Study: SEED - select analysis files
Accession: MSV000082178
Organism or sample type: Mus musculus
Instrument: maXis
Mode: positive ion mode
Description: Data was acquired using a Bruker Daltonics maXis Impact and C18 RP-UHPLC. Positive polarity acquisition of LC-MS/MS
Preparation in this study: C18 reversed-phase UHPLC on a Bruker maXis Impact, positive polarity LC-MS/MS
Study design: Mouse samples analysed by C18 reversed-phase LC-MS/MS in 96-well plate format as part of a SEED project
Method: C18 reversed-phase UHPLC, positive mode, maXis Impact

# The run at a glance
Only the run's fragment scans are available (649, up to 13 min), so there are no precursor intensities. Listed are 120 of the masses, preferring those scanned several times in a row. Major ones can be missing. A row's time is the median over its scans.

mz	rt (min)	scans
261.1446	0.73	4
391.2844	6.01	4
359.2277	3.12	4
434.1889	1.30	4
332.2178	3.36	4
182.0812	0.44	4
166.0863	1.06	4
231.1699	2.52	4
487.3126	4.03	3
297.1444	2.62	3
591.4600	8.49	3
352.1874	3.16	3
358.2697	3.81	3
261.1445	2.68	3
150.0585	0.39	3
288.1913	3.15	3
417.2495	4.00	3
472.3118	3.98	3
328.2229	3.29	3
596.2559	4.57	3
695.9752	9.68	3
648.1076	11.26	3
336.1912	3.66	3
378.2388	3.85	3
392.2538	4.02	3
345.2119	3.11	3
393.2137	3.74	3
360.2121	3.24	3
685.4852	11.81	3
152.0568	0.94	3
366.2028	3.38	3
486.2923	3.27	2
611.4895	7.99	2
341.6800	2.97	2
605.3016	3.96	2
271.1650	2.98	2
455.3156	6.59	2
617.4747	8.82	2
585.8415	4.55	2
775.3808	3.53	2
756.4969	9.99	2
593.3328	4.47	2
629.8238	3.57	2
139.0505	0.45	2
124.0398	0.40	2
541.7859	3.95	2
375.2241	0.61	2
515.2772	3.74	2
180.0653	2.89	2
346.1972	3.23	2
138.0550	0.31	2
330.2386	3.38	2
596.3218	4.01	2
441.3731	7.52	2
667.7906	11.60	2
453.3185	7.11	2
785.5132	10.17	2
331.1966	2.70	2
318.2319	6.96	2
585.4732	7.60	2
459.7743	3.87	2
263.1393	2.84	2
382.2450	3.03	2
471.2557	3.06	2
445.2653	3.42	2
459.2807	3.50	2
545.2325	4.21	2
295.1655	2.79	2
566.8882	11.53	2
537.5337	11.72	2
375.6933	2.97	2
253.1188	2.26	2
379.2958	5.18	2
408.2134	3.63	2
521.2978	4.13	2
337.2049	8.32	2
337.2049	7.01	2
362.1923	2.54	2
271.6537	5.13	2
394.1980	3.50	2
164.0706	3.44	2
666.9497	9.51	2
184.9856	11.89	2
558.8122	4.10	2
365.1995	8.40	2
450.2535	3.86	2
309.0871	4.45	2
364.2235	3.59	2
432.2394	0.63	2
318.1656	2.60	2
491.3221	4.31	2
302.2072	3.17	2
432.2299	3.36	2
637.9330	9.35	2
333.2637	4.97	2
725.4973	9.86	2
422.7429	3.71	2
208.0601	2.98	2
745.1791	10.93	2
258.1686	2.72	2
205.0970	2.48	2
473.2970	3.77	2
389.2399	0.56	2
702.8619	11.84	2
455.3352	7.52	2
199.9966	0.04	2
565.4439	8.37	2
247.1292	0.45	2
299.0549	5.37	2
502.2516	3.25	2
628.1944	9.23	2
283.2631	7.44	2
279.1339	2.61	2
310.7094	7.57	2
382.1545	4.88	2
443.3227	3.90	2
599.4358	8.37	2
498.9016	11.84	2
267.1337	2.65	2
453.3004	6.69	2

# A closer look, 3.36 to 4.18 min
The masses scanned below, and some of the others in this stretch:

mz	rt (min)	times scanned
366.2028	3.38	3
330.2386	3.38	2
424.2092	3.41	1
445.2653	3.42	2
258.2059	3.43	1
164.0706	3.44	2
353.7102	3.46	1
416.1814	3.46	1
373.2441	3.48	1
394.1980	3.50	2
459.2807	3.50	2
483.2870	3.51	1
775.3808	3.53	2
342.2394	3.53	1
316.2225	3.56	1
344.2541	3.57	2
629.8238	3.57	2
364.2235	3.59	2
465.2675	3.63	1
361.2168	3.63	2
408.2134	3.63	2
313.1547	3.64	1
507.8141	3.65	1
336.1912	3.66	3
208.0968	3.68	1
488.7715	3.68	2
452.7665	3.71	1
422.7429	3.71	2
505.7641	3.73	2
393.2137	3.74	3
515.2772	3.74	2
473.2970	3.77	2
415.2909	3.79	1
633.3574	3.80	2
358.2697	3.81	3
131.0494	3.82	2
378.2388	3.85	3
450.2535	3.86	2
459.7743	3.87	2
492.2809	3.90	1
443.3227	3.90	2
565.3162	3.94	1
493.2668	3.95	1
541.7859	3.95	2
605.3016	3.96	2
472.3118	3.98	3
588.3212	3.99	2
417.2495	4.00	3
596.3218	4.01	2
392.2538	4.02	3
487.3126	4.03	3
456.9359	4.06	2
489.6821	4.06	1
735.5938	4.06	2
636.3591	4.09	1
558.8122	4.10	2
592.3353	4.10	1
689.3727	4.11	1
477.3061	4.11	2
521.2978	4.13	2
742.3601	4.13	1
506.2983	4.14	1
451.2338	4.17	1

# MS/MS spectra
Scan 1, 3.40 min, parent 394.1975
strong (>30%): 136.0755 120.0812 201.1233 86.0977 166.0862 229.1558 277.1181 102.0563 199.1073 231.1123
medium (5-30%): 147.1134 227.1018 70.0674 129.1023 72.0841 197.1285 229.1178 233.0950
[M+H]+ of C19H27N3O6; probably Glu-Val-Phe, CC(C)C(NC(=O)C(N)CCC(=O)O)C(=O)NC(Cc1ccccc1)C(=O)O or a near isomer. (p = 0.89).
Chance of each structure for C19H27N3O6 [M+H]+:
Glu-Val-Phe, CC(C)C(NC(=O)C(N)CCC(=O)O)C(=O)NC(Cc1ccccc1)C(=O)O 0.07
Glu-Phe-Val, CC(C)C(NC(=O)C(Cc1ccccc1)NC(=O)C(N)CCC(=O)O)C(=O)O 0.04
none of these 0.89
Peaks:
277.1181: C14H17N2O4+
231.1123: C13H15N2O2+
229.1558: C11H21N2O3+
229.1178: C10H17N2O4+
201.1233: C9H17N2O3+
199.1073: C9H15N2O3+
197.1285: C10H17N2O2+
166.0862: C9H12NO2+
147.1134: C6H15N2O2+

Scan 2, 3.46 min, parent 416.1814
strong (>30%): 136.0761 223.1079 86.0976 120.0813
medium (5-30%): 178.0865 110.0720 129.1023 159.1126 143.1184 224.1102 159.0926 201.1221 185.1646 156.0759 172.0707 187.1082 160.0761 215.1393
Comes out with scan 1, and together they fit one molecule, C19H27N3O6, as [M+H]+ there and [M+Na]+ here. Going by this scan only: C21H26N3O6+; most likely C21H25N3O6 as [M+H]+. No structure assigned. (p = 0.93).
Chance of each structure for C21H25N3O6 [M+H]+:
Ser-Tyr-Phe, NC(CO)C(=O)NC(Cc1ccc(O)cc1)C(=O)NC(Cc1ccccc1)C(=O)O 0.13
Tyr-Ser-Phe, NC(Cc1ccc(O)cc1)C(=O)NC(CO)C(=O)NC(Cc1ccccc1)C(=O)O 0.04
none of these 0.83
Peaks:
223.1079: C11H15N2O3+
215.1393: C10H19N2O3+
187.1082: C8H15N2O3+
178.0865: C10H12NO2+
160.0761: C10H10NO+
159.1126: C7H15N2O2+
159.0926: C10H11N2+
143.1184: C7H15N2O+
110.0720: C5H8N3+

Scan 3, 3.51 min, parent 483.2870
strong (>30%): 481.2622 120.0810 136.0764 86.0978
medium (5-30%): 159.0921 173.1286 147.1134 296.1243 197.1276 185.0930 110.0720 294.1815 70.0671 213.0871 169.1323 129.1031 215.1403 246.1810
By mass alone: 173.1286 C8H17N2O2+, 159.0921 C10H11N2+, 147.1134 C6H15N2O2+. Often a marker: 159.0921 (tryptophan immonium); isomers are possible.

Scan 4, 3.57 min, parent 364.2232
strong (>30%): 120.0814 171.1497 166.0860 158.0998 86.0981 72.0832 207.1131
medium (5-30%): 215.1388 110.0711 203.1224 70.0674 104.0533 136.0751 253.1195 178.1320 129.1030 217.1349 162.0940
C19H30N3O4+; most likely C19H29N3O4 as [M+H]+. No structure assigned. (p = 0.78). Likely class: Polypeptides.
Peaks:
253.1195: C12H17N2O4+
217.1349: C13H17N2O+
215.1388: C10H19N2O3+
207.1131: C11H15N2O2+
171.1497: C9H19N2O+
166.0860: C9H12NO2+
110.0711: C5H8N3+

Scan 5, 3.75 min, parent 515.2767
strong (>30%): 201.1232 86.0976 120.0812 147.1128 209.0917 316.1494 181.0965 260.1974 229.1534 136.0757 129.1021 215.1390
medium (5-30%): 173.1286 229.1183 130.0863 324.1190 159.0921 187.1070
By mass alone: 173.1286 C8H17N2O2+, 159.0921 C10H11N2+, 147.1128 C6H15N2O2+, 130.0863 C6H12NO2+. Often a marker: 159.0921 (tryptophan immonium); isomers are possible.

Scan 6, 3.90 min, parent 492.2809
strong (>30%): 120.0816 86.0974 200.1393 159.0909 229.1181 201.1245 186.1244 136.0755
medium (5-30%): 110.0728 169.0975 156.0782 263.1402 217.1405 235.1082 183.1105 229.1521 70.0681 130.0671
By mass alone: 169.0975 C8H13N2O2+.

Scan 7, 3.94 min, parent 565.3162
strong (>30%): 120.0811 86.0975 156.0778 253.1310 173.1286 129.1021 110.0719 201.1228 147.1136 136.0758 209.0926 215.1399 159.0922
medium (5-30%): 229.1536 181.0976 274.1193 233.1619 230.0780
Tentative composition C26H49N2O9S+. The call may need more than this one scan. (p = 0.55).
Peaks:
253.1310: C13H19NO4+•
230.0780: C10H14O6+•
215.1399: C10H19N2O3+
209.0926: C10H13N2O3+
201.1228: C9H17N2O3+
181.0976: C9H13N2O2+
173.1286: C8H17N2O2+
159.0922: C10H11N2+
147.1136: C6H15N2O2+
86.0975: C5H12N+

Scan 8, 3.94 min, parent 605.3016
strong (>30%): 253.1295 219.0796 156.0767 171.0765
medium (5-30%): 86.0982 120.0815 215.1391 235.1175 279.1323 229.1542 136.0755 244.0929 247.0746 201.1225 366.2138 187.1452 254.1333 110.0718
By mass alone: 171.0765 C7H11N2O3+, 156.0767 C6H10N3O2+, 110.0718 C5H8N3+.

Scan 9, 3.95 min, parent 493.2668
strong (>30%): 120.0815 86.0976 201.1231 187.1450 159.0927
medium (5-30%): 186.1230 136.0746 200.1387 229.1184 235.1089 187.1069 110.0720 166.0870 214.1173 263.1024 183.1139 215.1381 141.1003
By mass alone: 166.0870 C9H12NO2+.

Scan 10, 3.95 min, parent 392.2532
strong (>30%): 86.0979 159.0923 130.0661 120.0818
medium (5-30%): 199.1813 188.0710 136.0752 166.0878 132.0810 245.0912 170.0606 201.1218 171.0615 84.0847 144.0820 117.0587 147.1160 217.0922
C21H34N3O4+; most likely C21H33N3O4 as [M+H]+. No structure assigned. (p = 0.87).
Chance of each structure for C21H33N3O4 [M+H]+:
Leu-Leu-Phe, CC(C)CC(N)C(=O)NC(CC(C)C)C(=O)NC(Cc1ccccc1)C(=O)O 0.08
Ile-Leu-Phe, CCC(C)C(N)C(=O)NC(CC(C)C)C(=O)NC(Cc1ccccc1)C(=O)O 0.04
Leu-Ile-Phe, CCC(C)C(NC(=O)C(N)CC(C)C)C(=O)NC(Cc1ccccc1)C(=O)O 0.03
none of these 0.85
Peaks:
199.1813: C11H23N2O+
188.0710: C11H10NO2+
170.0606: C11H8NO+
159.0923: C10H11N2+
144.0820: C10H10N+
132.0810: C9H10N+
130.0661: C9H8N+

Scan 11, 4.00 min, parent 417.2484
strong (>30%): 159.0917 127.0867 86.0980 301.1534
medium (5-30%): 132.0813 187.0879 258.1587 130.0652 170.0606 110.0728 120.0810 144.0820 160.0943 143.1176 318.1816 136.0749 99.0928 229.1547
Tentatively CC(C)CC(NC(=O)C(N)C(C)C)C(=O)NC(Cc1c[nH]c2ccccc12)C(=O)O or a related isomer (C22H32N4O4, [M+H]+). (p = 0.52). Likely class: Polypeptides.
Chance of each structure for C22H32N4O4 [M+H]+:
CC(C)CC(NC(=O)C(N)C(C)C)C(=O)NC(Cc1c[nH]c2ccccc12)C(=O)O 0.13
CCC(C)C(NC(=O)C(N)C(C)C)C(=O)NC(Cc1c[nH]c2ccccc12)C(=O)O 0.05
none of these 0.82
Peaks:
318.1816: C17H24N3O3+ (loss of C5H9NO)
229.1547: C11H21N2O3+
187.0879: C11H11N2O+
170.0606: C11H8NO+
159.0917: C10H11N2+
144.0820: C10H10N+
143.1176: C7H15N2O+
132.0813: C9H10N+
130.0652: C9H8N+
127.0867: C6H11N2O+
99.0928: C5H11N2+

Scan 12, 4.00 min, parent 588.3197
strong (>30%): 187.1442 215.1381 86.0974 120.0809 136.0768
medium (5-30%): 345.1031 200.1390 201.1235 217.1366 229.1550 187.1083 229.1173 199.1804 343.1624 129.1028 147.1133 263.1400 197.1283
By mass alone: 147.1133 C6H15N2O2+.

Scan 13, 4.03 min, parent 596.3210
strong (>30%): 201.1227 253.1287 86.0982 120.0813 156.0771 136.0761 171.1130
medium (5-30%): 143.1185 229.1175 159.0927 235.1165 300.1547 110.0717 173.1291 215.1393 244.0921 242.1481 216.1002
By mass alone: 173.1291 C8H17N2O2+, 171.1130 C8H15N2O2+, 156.0771 C6H10N3O2+, 143.1185 C7H15N2O+, 110.0717 C5H8N3+. Often a marker: 110.0717 (histidine immonium); isomers are possible.

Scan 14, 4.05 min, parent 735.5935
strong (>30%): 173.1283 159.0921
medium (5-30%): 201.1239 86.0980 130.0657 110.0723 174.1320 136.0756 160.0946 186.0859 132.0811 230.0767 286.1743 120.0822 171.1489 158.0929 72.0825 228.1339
By mass alone: 159.0921 C10H11N2+, 158.0929 C6H12N3O2+, 132.0811 C9H10N+, 130.0657 C9H8N+. Often a marker: 159.0921 (tryptophan immonium); isomers are possible.

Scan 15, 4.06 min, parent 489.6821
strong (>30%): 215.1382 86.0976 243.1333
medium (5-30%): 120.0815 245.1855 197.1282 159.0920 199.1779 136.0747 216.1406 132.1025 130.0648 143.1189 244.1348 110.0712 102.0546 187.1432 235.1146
By mass alone: 159.0920 C10H11N2+, 132.1025 C6H14NO2+, 130.0648 C9H8N+, 110.0712 C5H8N3+, 102.0546 C4H8NO2+. Often a marker: 159.0920 (tryptophan immonium); isomers are possible.

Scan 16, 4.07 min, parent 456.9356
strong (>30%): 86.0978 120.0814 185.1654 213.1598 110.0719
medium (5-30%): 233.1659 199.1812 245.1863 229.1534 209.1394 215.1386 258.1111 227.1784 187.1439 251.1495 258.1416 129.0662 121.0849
By mass alone: 129.0662 C5H9N2O2+.

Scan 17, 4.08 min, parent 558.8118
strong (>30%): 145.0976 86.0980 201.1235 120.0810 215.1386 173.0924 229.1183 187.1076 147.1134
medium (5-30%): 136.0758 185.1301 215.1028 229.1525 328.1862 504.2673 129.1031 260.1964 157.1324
By mass alone: 173.0924 C7H13N2O3+, 147.1134 C6H15N2O2+, 145.0976 C6H13N2O2+.

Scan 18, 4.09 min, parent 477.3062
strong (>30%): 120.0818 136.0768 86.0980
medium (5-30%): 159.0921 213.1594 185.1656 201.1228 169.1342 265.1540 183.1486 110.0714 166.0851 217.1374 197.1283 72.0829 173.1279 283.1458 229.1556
C25H41N4O5+; most likely C25H40N4O5 as [M+H]+. No structure assigned. (p = 0.81). Likely class: Polypeptides. This scan alone may not settle the call.
Chance of each structure for C25H40N4O5 [M+H]+:
CC(C)CC(N)C(=O)NC(C(=O)NC(C(=O)NC(Cc1ccccc1)C(=O)O)C(C)C)C(C)C (in silico) 0.07
CCC(C)C(N)C(=O)NC(C(=O)NC(C(=O)NC(Cc1ccccc1)C(=O)O)C(C)C)C(C)C (in silico) 0.03
none of these 0.90
Peaks:
229.1556: C11H21N2O3+
213.1594: C11H21N2O2+
201.1228: C9H17N2O3+
197.1283: C10H17N2O2+
185.1656: C10H21N2O+
183.1486: C10H19N2O+
173.1279: C8H17N2O2+
169.1342: C9H17N2O+
166.0851: C7H10N4O+•
159.0921: C10H11N2+
110.0714: C5H8N3+

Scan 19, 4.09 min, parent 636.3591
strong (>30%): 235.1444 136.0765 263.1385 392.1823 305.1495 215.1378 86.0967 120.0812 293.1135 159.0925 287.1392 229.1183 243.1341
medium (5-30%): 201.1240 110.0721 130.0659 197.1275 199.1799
C31H50N5O9+; most likely C31H49N5O9 as [M+H]+. No structure assigned. (p = 0.76).
Chance of each structure for C31H49N5O9 [M+H]+:
CCC(C)C(NC(=O)C(Cc1ccc(O)cc1)NC(=O)C(N)CC(=O)O)C(=O)NC(C(=O)NC(CC(C)C)C(=O)O)C(C)CC 0.06
CCC(C)C(NC(=O)C(CC(C)C)NC(=O)C(CCC(=O)O)NC(=O)C(NC(=O)C(N)Cc1ccc(O)cc1)C(C)C)C(=O)O (in silico) 0.06
CC(C)CC(N)C(=O)NC(CCC(=O)O)C(=O)NC(C(=O)NC(Cc1ccc(O)cc1)C(=O)NC(CC(C)C)C(=O)O)C(C)C (in silico) 0.03
none of these 0.85
Peaks:
392.1823: C19H26N3O6+
305.1495: C16H21N2O4+
293.1135: C14H17N2O5+
287.1392: C16H19N2O3+
263.1385: C12H17N5O2+•
243.1341: C11H19N2O4+
235.1444: C13H19N2O2+
229.1183: C10H17N2O4+
201.1240: C9H17N2O3+
197.1275: C8H15N5O+•
159.0925: C10H11N2+
130.0659: C9H8N+
110.0721: C5H8N3+
86.0967: C5H12N+

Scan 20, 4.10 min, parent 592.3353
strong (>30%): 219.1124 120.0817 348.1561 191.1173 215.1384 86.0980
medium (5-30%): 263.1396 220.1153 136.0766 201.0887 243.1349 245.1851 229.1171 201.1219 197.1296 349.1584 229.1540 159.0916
By mass alone: 159.0916 C10H11N2+.

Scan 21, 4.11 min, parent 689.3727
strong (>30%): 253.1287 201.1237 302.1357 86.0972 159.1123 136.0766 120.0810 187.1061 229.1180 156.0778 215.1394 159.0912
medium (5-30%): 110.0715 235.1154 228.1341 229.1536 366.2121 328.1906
By mass alone: 110.0715 C5H8N3+, 86.0972 C5H12N+. Often a marker: 110.0715 (histidine immonium), 86.0972 (leucine or isoleucine immonium); isomers are possible.

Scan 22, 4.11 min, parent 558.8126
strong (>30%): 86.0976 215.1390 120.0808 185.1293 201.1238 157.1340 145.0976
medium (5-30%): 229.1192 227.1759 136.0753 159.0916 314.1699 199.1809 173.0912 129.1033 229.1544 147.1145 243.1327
By mass alone: 159.0916 C10H11N2+, 157.1340 C8H17N2O+, 145.0976 C6H13N2O2+. Often a marker: 159.0916 (tryptophan immonium); isomers are possible.

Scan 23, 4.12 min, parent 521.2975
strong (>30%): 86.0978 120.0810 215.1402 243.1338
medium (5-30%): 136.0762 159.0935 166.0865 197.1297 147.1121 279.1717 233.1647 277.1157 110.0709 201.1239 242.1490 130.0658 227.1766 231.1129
C26H41N4O7+; most likely C26H40N4O7 as [M+H]+. No structure assigned. (p = 0.96).
Peaks:
279.1717: C15H23N2O3+
277.1157: C9H17N4O6+
243.1338: C11H19N2O4+
233.1647: C14H21N2O+
231.1129: C13H15N2O2+
227.1766: C12H23N2O2+
215.1402: C10H19N2O3+
201.1239: C9H17N2O3+
197.1297: C10H17N2O2+
166.0865: C9H12NO2+
130.0658: C9H8N+
110.0709: C5H8N3+

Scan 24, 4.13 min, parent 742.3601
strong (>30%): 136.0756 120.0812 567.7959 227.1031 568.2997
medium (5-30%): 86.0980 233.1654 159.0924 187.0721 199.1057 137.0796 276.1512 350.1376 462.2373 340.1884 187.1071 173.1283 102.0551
By mass alone: 159.0924 C10H11N2+, 102.0551 C4H8NO2+. Often a marker: 159.0924 (tryptophan immonium); isomers are possible.

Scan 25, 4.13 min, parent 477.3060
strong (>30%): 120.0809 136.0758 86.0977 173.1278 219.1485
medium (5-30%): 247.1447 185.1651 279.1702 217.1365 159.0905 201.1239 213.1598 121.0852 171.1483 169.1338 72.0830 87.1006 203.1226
Tentative composition C25H41N4O5+. This scan alone may not settle the call. (p = 0.55).
Peaks:
279.1702: C15H23N2O3+
247.1447: C14H19N2O2+
213.1598: C11H21N2O2+
201.1239: C9H17N2O3+
185.1651: C10H21N2O+
173.1278: C8H17N2O2+
169.1338: C9H17N2O+

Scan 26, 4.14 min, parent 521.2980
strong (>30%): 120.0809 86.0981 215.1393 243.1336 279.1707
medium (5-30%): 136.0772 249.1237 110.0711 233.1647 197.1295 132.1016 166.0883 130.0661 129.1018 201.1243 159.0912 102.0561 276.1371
C26H41N4O7+; most likely C26H40N4O7 as [M+H]+. No structure assigned. (p = 0.88).
Peaks:
279.1707: C15H23N2O3+
249.1237: C13H17N2O3+
243.1336: C11H19N2O4+
233.1647: C14H21N2O+
215.1393: C10H19N2O3+
201.1243: C9H17N2O3+
197.1295: C10H17N2O2+
159.0912: C10H11N2+
132.1016: C6H14NO2+
130.0661: C9H8N+
110.0711: C5H8N3+
102.0561: C4H8NO2+

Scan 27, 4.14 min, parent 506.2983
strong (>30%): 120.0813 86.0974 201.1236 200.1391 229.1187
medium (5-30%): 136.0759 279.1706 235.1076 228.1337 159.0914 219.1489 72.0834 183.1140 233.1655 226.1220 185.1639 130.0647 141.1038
C25H40N5O6+; most likely C25H39N5O6 as [M+H]+. No structure assigned. (p = 0.86). Likely class: Polypeptides.
Peaks:
279.1706: C15H23N2O3+
235.1076: C12H15N2O3+
233.1655: C14H21N2O+
229.1187: C10H17N2O4+
226.1220: C13H14N4+•
219.1489: C13H19N2O+
201.1236: C9H17N2O3+
200.1391: C9H18N3O2+
183.1140: C9H15N2O2+
159.0914: C10H11N2+
130.0647: C9H8N+
86.0974: C5H12N+

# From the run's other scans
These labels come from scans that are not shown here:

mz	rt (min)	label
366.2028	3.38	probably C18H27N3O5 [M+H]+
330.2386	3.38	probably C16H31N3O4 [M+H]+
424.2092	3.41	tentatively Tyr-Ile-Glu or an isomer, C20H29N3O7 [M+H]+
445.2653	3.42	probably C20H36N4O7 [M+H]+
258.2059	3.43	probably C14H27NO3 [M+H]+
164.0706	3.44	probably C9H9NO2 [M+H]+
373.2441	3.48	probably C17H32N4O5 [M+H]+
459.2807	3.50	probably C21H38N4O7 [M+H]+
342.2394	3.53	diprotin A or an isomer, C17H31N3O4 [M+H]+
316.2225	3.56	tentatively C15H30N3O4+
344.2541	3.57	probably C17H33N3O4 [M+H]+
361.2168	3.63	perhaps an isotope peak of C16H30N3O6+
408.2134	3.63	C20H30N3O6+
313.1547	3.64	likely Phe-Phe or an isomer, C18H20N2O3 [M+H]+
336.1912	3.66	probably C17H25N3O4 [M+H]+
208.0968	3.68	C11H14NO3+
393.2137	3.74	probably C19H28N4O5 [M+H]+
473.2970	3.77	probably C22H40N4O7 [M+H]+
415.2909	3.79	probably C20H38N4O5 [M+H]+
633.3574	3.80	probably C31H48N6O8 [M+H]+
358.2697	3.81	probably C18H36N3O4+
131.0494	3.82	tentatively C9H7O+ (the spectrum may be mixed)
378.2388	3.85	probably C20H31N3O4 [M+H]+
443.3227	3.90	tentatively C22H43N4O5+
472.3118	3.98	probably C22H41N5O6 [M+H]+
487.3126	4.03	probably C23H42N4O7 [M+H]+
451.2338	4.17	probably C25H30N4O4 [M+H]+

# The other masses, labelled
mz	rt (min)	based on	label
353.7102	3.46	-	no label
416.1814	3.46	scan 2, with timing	probably C21H25N3O6 [M+H]+, though it may just be [M+Na]+ of the molecule that gives 394.1980 (likely Glu-Val-Phe or an isomer)
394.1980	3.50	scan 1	likely Glu-Val-Phe or an isomer, C19H27N3O6 [M+H]+
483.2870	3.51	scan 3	no label
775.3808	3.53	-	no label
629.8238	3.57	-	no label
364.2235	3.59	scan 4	probably C19H29N3O4 [M+H]+
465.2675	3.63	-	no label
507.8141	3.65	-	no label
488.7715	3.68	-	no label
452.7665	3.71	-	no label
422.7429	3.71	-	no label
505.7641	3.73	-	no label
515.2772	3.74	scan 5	no label
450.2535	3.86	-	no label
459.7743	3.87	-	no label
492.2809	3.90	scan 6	no label
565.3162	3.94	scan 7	tentatively C26H49N2O9S+
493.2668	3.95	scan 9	no label
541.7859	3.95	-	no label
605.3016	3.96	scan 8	no label
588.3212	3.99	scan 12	no label
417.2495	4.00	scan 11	tentatively CC(C)CC(NC(=O)C(N)C(C)C)C(=O)NC(Cc1c[nH]c2ccccc12)C(=O)O or an isomer, C22H32N4O4 [M+H]+
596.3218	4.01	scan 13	no label
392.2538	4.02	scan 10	probably C21H33N3O4 [M+H]+
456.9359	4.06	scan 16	no label
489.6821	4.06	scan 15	no label
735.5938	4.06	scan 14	no label
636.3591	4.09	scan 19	probably C31H49N5O9 [M+H]+
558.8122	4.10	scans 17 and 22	no label
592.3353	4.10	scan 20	no label
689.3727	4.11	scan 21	no label
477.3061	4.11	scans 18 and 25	probably C25H40N4O5 [M+H]+
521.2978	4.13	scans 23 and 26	probably C26H40N4O7 [M+H]+
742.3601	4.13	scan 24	no label
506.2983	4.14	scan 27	probably C25H39N5O6 [M+H]+